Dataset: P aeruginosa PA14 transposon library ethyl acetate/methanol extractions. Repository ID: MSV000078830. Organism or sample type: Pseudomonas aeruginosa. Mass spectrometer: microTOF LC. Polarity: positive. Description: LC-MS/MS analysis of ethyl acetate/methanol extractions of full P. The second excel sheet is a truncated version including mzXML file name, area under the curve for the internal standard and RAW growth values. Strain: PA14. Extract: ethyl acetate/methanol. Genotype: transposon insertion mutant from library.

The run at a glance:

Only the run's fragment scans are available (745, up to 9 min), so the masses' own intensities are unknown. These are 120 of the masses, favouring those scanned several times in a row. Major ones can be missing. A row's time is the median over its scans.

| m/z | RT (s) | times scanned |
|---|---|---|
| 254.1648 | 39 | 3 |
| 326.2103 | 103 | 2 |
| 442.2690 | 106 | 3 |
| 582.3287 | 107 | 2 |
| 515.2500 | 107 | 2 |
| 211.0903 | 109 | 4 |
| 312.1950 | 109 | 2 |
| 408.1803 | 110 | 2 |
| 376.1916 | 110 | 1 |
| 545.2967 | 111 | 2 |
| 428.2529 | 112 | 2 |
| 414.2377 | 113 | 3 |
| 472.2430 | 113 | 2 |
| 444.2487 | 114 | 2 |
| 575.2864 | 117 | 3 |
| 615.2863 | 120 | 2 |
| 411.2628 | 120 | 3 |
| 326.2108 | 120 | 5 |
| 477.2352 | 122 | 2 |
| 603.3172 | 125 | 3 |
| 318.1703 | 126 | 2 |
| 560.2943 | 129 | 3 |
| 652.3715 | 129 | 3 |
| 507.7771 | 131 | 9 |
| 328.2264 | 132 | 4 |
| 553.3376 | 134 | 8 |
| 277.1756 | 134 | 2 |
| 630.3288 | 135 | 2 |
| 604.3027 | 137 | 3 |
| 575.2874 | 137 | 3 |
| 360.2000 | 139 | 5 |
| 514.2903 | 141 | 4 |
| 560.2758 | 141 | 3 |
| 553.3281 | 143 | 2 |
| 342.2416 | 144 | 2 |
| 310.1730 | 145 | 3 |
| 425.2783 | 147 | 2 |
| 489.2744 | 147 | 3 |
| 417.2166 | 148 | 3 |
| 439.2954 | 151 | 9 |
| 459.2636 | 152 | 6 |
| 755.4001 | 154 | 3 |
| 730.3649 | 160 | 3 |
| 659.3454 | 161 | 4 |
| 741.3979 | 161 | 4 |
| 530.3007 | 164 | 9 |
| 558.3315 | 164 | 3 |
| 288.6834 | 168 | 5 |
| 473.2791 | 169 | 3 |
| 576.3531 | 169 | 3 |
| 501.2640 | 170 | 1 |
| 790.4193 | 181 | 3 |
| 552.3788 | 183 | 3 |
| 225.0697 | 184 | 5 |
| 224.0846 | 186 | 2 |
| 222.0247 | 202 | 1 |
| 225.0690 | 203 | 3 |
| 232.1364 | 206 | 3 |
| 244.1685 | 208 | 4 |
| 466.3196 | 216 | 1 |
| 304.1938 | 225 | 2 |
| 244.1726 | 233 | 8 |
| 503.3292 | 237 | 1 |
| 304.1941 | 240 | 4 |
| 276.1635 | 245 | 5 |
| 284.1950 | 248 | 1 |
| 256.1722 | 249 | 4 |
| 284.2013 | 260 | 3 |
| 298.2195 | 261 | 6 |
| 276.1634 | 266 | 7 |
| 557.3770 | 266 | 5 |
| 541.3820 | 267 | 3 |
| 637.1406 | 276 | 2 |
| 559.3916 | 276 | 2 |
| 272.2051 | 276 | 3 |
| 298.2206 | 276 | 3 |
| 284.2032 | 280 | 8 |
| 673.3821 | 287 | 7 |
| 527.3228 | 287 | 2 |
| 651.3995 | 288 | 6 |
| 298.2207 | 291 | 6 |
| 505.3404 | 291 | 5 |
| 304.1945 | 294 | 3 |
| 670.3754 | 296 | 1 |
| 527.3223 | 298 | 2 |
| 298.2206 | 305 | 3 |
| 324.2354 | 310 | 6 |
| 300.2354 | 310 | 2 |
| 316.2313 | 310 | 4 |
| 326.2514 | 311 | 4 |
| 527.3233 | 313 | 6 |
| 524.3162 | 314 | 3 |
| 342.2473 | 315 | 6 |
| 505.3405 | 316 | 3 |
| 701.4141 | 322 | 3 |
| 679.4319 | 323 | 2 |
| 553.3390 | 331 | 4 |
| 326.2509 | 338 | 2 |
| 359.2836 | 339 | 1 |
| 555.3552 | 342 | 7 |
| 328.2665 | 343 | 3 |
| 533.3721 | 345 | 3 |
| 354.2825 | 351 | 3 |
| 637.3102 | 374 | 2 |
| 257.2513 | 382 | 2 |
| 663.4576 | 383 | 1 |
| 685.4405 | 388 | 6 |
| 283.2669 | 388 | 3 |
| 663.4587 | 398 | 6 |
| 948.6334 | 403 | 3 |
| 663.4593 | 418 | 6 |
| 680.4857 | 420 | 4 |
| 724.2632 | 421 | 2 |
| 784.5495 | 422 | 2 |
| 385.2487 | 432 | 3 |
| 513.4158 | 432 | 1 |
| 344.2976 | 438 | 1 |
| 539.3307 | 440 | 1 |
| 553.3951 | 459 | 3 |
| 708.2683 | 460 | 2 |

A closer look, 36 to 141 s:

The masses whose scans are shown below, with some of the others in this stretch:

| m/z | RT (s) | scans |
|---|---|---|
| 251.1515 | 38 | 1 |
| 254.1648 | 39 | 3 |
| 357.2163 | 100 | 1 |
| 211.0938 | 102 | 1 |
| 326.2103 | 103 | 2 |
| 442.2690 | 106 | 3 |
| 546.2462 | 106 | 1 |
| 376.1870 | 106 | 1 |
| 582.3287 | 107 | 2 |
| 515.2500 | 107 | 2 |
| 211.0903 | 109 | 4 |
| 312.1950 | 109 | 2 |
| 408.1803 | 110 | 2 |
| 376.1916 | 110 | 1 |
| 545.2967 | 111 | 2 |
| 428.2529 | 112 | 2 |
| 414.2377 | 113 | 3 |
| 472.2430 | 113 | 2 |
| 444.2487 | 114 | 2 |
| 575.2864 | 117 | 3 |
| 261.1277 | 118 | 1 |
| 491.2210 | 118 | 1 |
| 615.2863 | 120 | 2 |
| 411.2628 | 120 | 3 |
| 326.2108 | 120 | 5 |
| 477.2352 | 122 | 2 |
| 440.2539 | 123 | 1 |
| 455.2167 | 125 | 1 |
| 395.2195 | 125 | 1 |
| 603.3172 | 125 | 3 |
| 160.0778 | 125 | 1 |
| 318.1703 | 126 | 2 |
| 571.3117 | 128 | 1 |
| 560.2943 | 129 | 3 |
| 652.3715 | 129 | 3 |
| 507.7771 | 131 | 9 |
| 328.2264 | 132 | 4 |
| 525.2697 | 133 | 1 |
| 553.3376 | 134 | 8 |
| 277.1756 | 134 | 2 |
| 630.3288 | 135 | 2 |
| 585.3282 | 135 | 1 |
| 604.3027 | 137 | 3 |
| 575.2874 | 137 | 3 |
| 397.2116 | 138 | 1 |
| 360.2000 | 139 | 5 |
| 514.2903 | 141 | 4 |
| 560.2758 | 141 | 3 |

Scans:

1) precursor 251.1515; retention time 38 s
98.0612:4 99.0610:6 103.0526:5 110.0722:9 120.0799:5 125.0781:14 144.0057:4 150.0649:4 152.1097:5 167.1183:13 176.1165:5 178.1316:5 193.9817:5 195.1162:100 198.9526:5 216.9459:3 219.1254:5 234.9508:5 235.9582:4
Composition C12H19N4O2+; not identified further. This scan alone may not settle the call. Much of the strong signal is not assigned to this ion.

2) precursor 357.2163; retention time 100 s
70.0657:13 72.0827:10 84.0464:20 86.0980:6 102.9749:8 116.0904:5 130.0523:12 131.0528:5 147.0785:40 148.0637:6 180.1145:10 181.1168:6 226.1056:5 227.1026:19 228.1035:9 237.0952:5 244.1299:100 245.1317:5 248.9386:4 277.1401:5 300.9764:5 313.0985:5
Fragment formulas: 244.1299 C10H18N3O4+, 227.1026 C10H15N2O4+. [M+H]+ of C16H28N4O5; a weak lead is Ile-Pro-Gln, CCC(C)C(N)C(=O)N1CCCC1C(=O)NC(CCC(N)=O)C(=O)O or something close to it. Estimated probability 0.52.
Chance of each structure for C16H28N4O5 [M+H]+: Ile-Pro-Gln, CCC(C)C(N)C(=O)N1CCCC1C(=O)NC(CCC(N)=O)C(=O)O (0.38); Leu-Pro-Gln, CC(C)CC(N)C(=O)N1CCCC1C(=O)NC(CCC(N)=O)C(=O)O (0.20); not listed (0.42)

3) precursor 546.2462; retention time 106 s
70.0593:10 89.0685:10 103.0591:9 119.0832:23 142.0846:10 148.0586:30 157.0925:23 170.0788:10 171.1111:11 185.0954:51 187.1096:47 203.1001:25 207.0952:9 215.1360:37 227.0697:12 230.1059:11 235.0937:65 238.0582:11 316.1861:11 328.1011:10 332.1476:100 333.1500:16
Likely formula C22H35N5O11 ([M+H]+, ion C22H36N5O11+). This scan alone may not settle the call. Estimated probability 0.89.
Chance of each structure for C22H35N5O11 [M+H]+: CC(C)C(NC(=O)C(N)CC(=O)O)C(=O)N1CCCC1C(=O)NC(CO)C(=O)NC(CCC(=O)O)C(=O)O (in silico) (0.17); not listed (0.83)

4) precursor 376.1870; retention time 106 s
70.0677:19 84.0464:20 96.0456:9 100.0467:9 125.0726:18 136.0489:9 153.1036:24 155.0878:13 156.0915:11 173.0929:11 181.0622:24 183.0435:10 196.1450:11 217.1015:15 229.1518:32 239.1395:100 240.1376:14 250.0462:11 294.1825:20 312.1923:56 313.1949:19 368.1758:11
Tentative composition C19H26N3O5+. This scan alone may not settle the call. Estimated probability 0.67.
Chance of each structure for C19H25N3O5 [M+H]+: Pro-Tyr-Pro, O=C(NC(Cc1ccc(O)cc1)C(=O)N1CCCC1C(=O)O)C1CCCN1 (0.24); not listed (0.76)

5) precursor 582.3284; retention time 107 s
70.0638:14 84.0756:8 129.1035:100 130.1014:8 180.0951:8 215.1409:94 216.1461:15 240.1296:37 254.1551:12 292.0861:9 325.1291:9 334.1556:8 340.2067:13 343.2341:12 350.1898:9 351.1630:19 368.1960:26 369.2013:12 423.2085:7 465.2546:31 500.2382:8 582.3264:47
Likely formula C26H43N7O8 ([M+H]+, ion C26H44N7O8+). This scan alone may not settle the call. Estimated probability 0.87.

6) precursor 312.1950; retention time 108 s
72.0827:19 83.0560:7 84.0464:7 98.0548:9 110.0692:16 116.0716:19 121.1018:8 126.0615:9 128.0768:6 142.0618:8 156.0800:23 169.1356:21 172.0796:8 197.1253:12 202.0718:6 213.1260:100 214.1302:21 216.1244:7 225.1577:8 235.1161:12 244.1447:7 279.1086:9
[M+H]+ of C15H25N3O4; a weak lead is Val-pro-pro, CC(C)C(N)C(=O)N1CCCC1C(=O)N1CCCC1C(=O)O or something close to it. This scan alone may not settle the call. Estimated probability 0.65.
Chance of each structure for C15H25N3O4 [M+H]+: Val-pro-pro, CC(C)C(N)C(=O)N1CCCC1C(=O)N1CCCC1C(=O)O (0.31); CCCC(N)C(=O)N1CCCC1C(=O)N1CCCC1C(=O)O (in silico) (0.03); not listed (0.66)

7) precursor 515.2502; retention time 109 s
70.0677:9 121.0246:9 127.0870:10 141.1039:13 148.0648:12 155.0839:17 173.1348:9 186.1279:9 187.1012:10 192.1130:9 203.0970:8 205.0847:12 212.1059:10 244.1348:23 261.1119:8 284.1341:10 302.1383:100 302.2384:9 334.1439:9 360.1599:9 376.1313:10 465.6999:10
Likely formula C21H34N6O9 ([M+H]+, ion C21H35N6O9+). This scan alone may not settle the call. Estimated probability 0.89.
Chance of each structure for C21H34N6O9 [M+H]+: CC(C)C(NC(=O)C(N)CC(N)=O)C(=O)N1CCCC1C(=O)NCC(=O)NC(CCC(=O)O)C(=O)O (in silico) (0.17); not listed (0.83)

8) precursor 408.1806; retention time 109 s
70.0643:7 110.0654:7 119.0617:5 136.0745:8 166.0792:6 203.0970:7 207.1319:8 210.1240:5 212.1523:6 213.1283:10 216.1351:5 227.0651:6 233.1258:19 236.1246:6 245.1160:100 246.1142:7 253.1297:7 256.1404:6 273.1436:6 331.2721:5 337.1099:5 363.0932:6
Likely formula C19H25N3O7 ([M+H]+, ion C19H26N3O7+). This scan alone may not settle the call. Estimated probability 0.73.
Chance of each structure for C19H25N3O7 [M+H]+: Tyr-Pro-Glu, NC(Cc1ccc(O)cc1)C(=O)N1CCCC1C(=O)NC(CCC(=O)O)C(=O)O (0.22); Tyr-Glu-Pro, NC(Cc1ccc(O)cc1)C(=O)NC(CCC(=O)O)C(=O)N1CCCC1C(=O)O (0.07); COC(=O)CC(NC(=O)C1CCCN1C(=O)C(N)Cc1ccc(O)cc1)C(=O)O (in silico) (0.03); not listed (0.68)

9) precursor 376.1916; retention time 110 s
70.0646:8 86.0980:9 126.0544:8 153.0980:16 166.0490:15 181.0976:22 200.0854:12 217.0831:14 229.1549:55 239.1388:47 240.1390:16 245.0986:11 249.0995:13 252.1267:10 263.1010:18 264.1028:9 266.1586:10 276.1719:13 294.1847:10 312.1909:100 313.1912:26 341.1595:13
Tentative composition C19H26N3O5+. This scan alone may not settle the call. Estimated probability 0.66.
Chance of each structure for C19H25N3O5 [M+H]+: Pro-Tyr-Pro, O=C(NC(Cc1ccc(O)cc1)C(=O)N1CCCC1C(=O)O)C1CCCN1 (0.24); not listed (0.76)

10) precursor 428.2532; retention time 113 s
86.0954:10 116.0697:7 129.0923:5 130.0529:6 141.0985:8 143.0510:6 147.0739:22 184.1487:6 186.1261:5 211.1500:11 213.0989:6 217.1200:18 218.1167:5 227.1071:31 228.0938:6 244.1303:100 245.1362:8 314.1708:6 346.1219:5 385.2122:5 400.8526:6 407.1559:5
Likely formula C19H33N5O6 ([M+H]+, ion C19H34N5O6+). This scan alone may not settle the call. Estimated probability 0.89.
Chance of each structure for C19H33N5O6 [M+H]+: CCC(C)C(NC(=O)C(C)N)C(=O)N1CCCC1C(=O)NC(CCC(N)=O)C(=O)O (in silico) (0.11); CC(C)CC(NC(=O)C(C)N)C(=O)N1CCCC1C(=O)NC(CCC(N)=O)C(=O)O (in silico) (0.07); not listed (0.82)

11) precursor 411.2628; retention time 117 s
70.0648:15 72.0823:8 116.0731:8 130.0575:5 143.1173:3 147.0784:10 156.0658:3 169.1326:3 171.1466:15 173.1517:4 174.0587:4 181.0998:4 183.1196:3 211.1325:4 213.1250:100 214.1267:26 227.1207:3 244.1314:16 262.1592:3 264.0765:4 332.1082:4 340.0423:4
Fragments: 244.1314 C10H18N3O4+, 72.0823 C4H10N+, 70.0648 C4H8N+. [M+H]+ of C20H34N4O5; a weak lead is CC(C)C(N)C(=O)NC(C(=O)N1CCCC1C(=O)N1CCCC1C(=O)O)C(C)C or something close to it. Estimated probability 0.66.

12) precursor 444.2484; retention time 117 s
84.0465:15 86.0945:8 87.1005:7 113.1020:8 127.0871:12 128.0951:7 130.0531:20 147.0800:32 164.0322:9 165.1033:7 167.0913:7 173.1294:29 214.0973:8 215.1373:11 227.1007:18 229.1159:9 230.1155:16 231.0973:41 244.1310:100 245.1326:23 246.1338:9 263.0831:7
Likely formula C19H33N5O7 ([M+H]+, ion C19H34N5O7+). This scan alone may not settle the call. Estimated probability 0.79.

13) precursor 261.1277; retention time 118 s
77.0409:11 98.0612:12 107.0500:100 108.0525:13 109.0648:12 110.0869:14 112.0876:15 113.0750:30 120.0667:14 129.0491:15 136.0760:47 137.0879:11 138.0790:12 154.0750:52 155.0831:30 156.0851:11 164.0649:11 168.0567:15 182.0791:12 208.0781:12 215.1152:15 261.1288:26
Tentative composition C19H17O+. Possibly formed in the source. Much of the strong signal is not assigned to this ion.

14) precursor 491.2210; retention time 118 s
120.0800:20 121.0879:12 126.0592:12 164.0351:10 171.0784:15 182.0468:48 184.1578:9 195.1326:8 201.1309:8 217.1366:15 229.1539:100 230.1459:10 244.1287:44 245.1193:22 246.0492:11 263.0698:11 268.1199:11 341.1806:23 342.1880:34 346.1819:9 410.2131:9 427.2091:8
Likely formula C20H34N4O8S ([M+H]+, ion C20H35N4O8S+). This scan alone may not settle the call. Estimated probability 0.76.

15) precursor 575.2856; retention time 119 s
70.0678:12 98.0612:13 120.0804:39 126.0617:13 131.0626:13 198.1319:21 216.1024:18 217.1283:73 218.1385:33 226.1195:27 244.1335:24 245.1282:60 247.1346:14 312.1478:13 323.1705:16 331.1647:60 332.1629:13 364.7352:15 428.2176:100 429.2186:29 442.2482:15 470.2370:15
[M+H]+ of C27H38N6O8; a weak lead is NC(=O)CCC(NC(=O)C1CCCN1C(=O)C1CCCN1C(=O)C(N)Cc1ccccc1)C(=O)NC(CO)C(=O)O or something close to it. This scan alone may not settle the call. Estimated probability 0.64.

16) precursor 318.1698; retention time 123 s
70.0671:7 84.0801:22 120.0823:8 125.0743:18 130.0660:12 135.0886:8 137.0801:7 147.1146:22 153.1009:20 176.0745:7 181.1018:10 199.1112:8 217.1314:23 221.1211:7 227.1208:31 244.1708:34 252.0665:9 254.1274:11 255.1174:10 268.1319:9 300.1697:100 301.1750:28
Mass differences fit C2H2O3 to 244.1708. Tentative composition C18H24NO4+. This scan alone may not settle the call. Much of the strong signal is not assigned to this ion.

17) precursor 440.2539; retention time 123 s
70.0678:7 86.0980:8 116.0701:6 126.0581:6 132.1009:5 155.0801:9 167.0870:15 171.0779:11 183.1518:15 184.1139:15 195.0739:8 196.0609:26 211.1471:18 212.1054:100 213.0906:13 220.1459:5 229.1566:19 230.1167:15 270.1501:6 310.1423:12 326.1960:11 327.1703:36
Likely formula C20H33N5O6 ([M+H]+, ion C20H34N5O6+). This scan alone may not settle the call. Estimated probability 0.84.
Chance of each structure for C20H33N5O6 [M+H]+: CCC(C)C(N)C(=O)N1CCCC1C(=O)NC(CC(N)=O)C(=O)N1CCCC1C(=O)O (in silico) (0.05); CC(C)CC(N)C(=O)N1CCCC1C(=O)NC(CC(N)=O)C(=O)N1CCCC1C(=O)O (in silico) (0.05); not listed (0.90)

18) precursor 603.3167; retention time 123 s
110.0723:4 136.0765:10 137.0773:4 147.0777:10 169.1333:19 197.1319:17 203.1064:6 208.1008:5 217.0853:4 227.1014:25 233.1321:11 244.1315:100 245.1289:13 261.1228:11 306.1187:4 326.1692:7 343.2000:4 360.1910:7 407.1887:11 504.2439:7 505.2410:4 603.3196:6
Fragment formulas: 261.1228 C14H17N2O3+, 245.1289 C14H17N2O2+, 233.1321 C18H17+, 197.1319 C15H17+, 169.1333 C9H17N2O+, 147.0777 C5H11N2O3+. [M+H]+ of C29H42N6O8; probably CC(C)C(N)C(=O)N1CCCC1C(=O)NC(Cc1ccc(O)cc1)C(=O)N1CCCC1C(=O)NC(CCC(N)=O)C(=O)O or a near isomer. Estimated probability 0.75.

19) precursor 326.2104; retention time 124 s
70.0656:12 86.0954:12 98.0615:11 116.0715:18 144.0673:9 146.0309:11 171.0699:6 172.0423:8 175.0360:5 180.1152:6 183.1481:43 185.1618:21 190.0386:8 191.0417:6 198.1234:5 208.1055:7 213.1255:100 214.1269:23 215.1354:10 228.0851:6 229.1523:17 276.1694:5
Tentative composition C16H28N3O4+. This scan alone may not settle the call. Estimated probability 0.84.
Chance of each structure for C16H27N3O4 [M+H]+: Ile-Pro-Pro, CCC(C)C(N)C(=O)N1CCCC1C(=O)N1CCCC1C(=O)O (0.25); Leu-Pro-Pro, CC(C)CC(N)C(=O)N1CCCC1C(=O)N1CCCC1C(=O)O (0.23); not listed (0.52)

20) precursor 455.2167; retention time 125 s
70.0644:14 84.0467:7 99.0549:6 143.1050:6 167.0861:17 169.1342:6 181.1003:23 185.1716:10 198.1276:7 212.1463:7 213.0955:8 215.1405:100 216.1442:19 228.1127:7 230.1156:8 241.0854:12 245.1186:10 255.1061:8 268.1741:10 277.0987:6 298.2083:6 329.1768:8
Likely formula C20H30N4O8 ([M+H]+, ion C20H31N4O8+). This scan alone may not settle the call. Estimated probability 0.84.
Chance of each structure for C20H30N4O8 [M+H]+: CC(C)C(NC(=O)C1CCCN1C(=O)C(CCC(=O)O)NC(=O)C1CCC(=O)N1)C(=O)O (in silico) (0.18); not listed (0.82)

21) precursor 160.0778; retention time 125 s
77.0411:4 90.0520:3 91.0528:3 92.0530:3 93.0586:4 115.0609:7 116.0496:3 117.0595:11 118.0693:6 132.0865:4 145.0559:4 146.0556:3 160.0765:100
Composition C10H10NO+; not identified further. This scan alone may not settle the call.

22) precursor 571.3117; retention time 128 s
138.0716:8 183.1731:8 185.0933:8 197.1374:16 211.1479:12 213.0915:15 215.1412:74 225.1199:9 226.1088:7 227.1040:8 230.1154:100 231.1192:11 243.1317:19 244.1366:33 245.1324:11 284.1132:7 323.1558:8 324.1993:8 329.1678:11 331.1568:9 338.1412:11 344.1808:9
Likely formula C25H42N6O9 ([M+H]+, ion C25H43N6O9+). This scan alone may not settle the call. Estimated probability 0.87.
Chance of each structure for C25H42N6O9 [M+H]+: CCC(C)C(NC(=O)C(N)CCC(=O)O)C(=O)NC(C(=O)N1CCCC1C(=O)NC(CC(N)=O)C(=O)O)C(C)C (0.40); not listed (0.60)

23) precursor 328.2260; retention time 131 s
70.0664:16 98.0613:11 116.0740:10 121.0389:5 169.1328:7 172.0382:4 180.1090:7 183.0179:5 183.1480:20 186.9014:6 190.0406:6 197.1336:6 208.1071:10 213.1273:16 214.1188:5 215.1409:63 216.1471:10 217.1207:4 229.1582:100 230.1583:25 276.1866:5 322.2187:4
Tentative composition C16H30N3O4+. This scan alone may not settle the call. Estimated probability 0.82.
Chance of each structure for C16H29N3O4 [M+H]+: CCC(C)C(NC(=O)C1CCCN1C(=O)C(N)C(C)C)C(=O)O (0.15); Diprotin B, CC(C)CC(NC(=O)C1CCCN1C(=O)C(N)C(C)C)C(=O)O (0.13); Ile-Pro-Val, CCC(C)C(N)C(=O)N1CCCC1C(=O)NC(C(=O)O)C(C)C (0.05); not listed (0.67)

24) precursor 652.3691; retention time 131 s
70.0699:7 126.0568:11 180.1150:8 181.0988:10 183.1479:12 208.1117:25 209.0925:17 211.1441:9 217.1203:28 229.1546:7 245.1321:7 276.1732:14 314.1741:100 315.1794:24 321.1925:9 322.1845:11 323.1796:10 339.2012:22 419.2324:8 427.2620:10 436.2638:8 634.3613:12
Mass differences fit H2O to 634.3613. Likely formula C30H49N7O9 ([M+H]+, ion C30H50N7O9+). Estimated probability 0.87.
Chance of each structure for C30H49N7O9 [M+H]+: CC(C)CC(NC(=O)C1CCCN1C(=O)C(N)CCC(N)=O)C(=O)N1CCCC1C(=O)N1CCCC1C(=O)NC(C(=O)O)C(C)O (in silico) (0.13); not listed (0.87)

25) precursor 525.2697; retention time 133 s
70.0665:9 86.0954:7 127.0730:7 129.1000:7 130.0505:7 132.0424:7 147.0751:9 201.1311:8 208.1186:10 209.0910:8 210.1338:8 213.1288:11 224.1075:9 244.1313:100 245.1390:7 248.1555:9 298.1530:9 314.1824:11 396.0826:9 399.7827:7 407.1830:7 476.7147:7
Likely formula C23H36N6O8 ([M+H]+, ion C23H37N6O8+). This scan alone may not settle the call. Estimated probability 0.81.

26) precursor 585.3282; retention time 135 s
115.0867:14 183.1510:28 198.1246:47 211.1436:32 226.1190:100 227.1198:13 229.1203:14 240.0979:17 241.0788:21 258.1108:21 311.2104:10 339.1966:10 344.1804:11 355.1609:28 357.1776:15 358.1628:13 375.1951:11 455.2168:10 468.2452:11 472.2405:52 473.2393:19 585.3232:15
Assigned ions: 226.1190 C10H16N3O3+, 198.1246 C9H16N3O2+. Likely formula C26H44N6O9 ([M+H]+, ion C26H45N6O9+). Estimated probability 0.89.
Chance of each structure for C26H44N6O9 [M+H]+: CCC(C)C(N)C(=O)N1CCCC1C(=O)NC(CCC(N)=O)C(=O)NC(CCC(=O)O)C(=O)NC(C(=O)O)C(C)C (in silico) (0.09); CC(C)CC(N)C(=O)N1CCCC1C(=O)NC(CCC(N)=O)C(=O)NC(CCC(=O)O)C(=O)NC(C(=O)O)C(C)C (in silico) (0.04); not listed (0.87)

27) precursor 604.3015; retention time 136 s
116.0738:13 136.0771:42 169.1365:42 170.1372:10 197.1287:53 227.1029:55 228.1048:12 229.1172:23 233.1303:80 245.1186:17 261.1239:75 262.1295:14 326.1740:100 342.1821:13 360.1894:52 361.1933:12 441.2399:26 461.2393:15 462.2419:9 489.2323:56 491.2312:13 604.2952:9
Peaks explained: 489.2323 C24H33N4O7+, 261.1239 C14H17N2O3+, 227.1029 C10H15N2O4+. [M+H]+ of C29H41N5O9; probably beta-casochemotide-1, CC(C)C(NC(=O)C1CCCN1C(=O)C(N)Cc1ccc(O)cc1)C(=O)NC(CCC(=O)O)C(=O)N1CCCC1C(=O)O or a near isomer. Estimated probability 0.73. Class: Polypeptides.

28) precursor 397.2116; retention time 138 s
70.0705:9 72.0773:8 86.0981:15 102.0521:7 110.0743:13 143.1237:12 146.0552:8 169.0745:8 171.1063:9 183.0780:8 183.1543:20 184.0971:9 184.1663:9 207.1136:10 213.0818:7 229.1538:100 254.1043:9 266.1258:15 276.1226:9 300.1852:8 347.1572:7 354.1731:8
Tentative composition C18H29N4O6+. The call may need more than this one scan. Estimated probability 0.55.

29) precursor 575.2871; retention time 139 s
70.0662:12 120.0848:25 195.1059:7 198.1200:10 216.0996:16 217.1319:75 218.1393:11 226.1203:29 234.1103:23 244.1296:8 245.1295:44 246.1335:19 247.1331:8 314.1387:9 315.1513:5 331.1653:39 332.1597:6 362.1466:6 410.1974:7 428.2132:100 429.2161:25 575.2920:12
[M+H]+ of C27H38N6O8; a weak lead is NC(=O)CCC(NC(=O)C1CCCN1C(=O)C1CCCN1C(=O)C(N)Cc1ccccc1)C(=O)NC(CO)C(=O)O or something close to it. This scan alone may not settle the call. Estimated probability 0.54.

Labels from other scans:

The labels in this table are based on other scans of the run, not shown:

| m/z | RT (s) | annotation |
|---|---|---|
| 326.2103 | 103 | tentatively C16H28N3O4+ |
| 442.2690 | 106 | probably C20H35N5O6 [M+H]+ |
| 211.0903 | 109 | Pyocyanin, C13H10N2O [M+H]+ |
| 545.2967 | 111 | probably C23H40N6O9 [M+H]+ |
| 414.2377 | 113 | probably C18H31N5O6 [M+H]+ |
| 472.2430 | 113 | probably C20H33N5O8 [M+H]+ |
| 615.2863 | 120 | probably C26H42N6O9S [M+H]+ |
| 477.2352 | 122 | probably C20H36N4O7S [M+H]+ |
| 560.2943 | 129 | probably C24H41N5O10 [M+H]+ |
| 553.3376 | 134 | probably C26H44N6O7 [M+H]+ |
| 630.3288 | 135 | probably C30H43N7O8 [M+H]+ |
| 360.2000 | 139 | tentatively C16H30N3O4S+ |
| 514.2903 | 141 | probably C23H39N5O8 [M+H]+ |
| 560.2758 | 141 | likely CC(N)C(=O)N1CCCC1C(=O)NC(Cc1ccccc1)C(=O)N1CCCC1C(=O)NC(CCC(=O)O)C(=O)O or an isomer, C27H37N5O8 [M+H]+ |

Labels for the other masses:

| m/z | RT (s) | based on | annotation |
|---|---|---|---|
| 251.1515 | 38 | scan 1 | probably C12H19N4O2+ (the spectrum may be mixed) |
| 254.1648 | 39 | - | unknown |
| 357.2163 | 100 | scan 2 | tentatively Ile-Pro-Gln or an isomer, C16H28N4O5 [M+H]+ |
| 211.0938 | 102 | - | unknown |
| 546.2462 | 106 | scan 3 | probably C22H35N5O11 [M+H]+ |
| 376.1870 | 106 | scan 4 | tentatively C19H26N3O5+ |
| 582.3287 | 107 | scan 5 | probably C26H43N7O8 [M+H]+ |
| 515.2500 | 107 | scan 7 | probably C21H34N6O9 [M+H]+ |
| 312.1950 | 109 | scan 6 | tentatively Val-pro-pro or an isomer, C15H25N3O4 [M+H]+ |
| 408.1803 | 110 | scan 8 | probably C19H25N3O7 [M+H]+ |
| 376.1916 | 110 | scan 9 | tentatively C19H26N3O5+ |
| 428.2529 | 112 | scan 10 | probably C19H33N5O6 [M+H]+ |
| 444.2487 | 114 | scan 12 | probably C19H33N5O7 [M+H]+ |
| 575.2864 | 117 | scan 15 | tentatively NC(=O)CCC(NC(=O)C1CCCN1C(=O)C1CCCN1C(=O)C(N)Cc1ccccc1)C(=O)NC(CO)C(=O)O or an isomer, C27H38N6O8 [M+H]+ |
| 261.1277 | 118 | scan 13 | tentatively C19H17O+ (the spectrum may be mixed) |
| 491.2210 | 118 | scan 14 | probably C20H34N4O8S [M+H]+ |
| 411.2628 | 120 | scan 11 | tentatively CC(C)C(N)C(=O)NC(C(=O)N1CCCC1C(=O)N1CCCC1C(=O)O)C(C)C or an isomer, C20H34N4O5 [M+H]+ |
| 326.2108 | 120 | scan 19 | tentatively C16H28N3O4+ |
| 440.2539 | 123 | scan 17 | probably C20H33N5O6 [M+H]+ |
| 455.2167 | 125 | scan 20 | probably C20H30N4O8 [M+H]+ |
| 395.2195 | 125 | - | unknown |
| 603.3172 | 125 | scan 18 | likely CC(C)C(N)C(=O)N1CCCC1C(=O)NC(Cc1ccc(O)cc1)C(=O)N1CCCC1C(=O)NC(CCC(N)=O)C(=O)O or an isomer, C29H42N6O8 [M+H]+ |
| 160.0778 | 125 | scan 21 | probably C10H10NO+ |
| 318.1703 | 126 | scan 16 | tentatively C18H24NO4+ (the spectrum may be mixed) |
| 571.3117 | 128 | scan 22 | probably C25H42N6O9 [M+H]+ |
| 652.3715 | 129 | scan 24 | probably C30H49N7O9 [M+H]+ |
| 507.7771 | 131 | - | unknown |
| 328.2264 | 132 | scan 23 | tentatively C16H30N3O4+ |
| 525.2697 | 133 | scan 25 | probably C23H36N6O8 [M+H]+ |
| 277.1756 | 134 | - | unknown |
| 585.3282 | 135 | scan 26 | probably C26H44N6O9 [M+H]+ |
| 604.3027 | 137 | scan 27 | likely beta-casochemotide-1 or an isomer, C29H41N5O9 [M+H]+ |
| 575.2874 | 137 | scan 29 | tentatively NC(=O)CCC(NC(=O)C1CCCN1C(=O)C1CCCN1C(=O)C(N)Cc1ccccc1)C(=O)NC(CO)C(=O)O or an isomer, C27H38N6O8 [M+H]+ |
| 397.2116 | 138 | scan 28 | tentatively C18H29N4O6+ |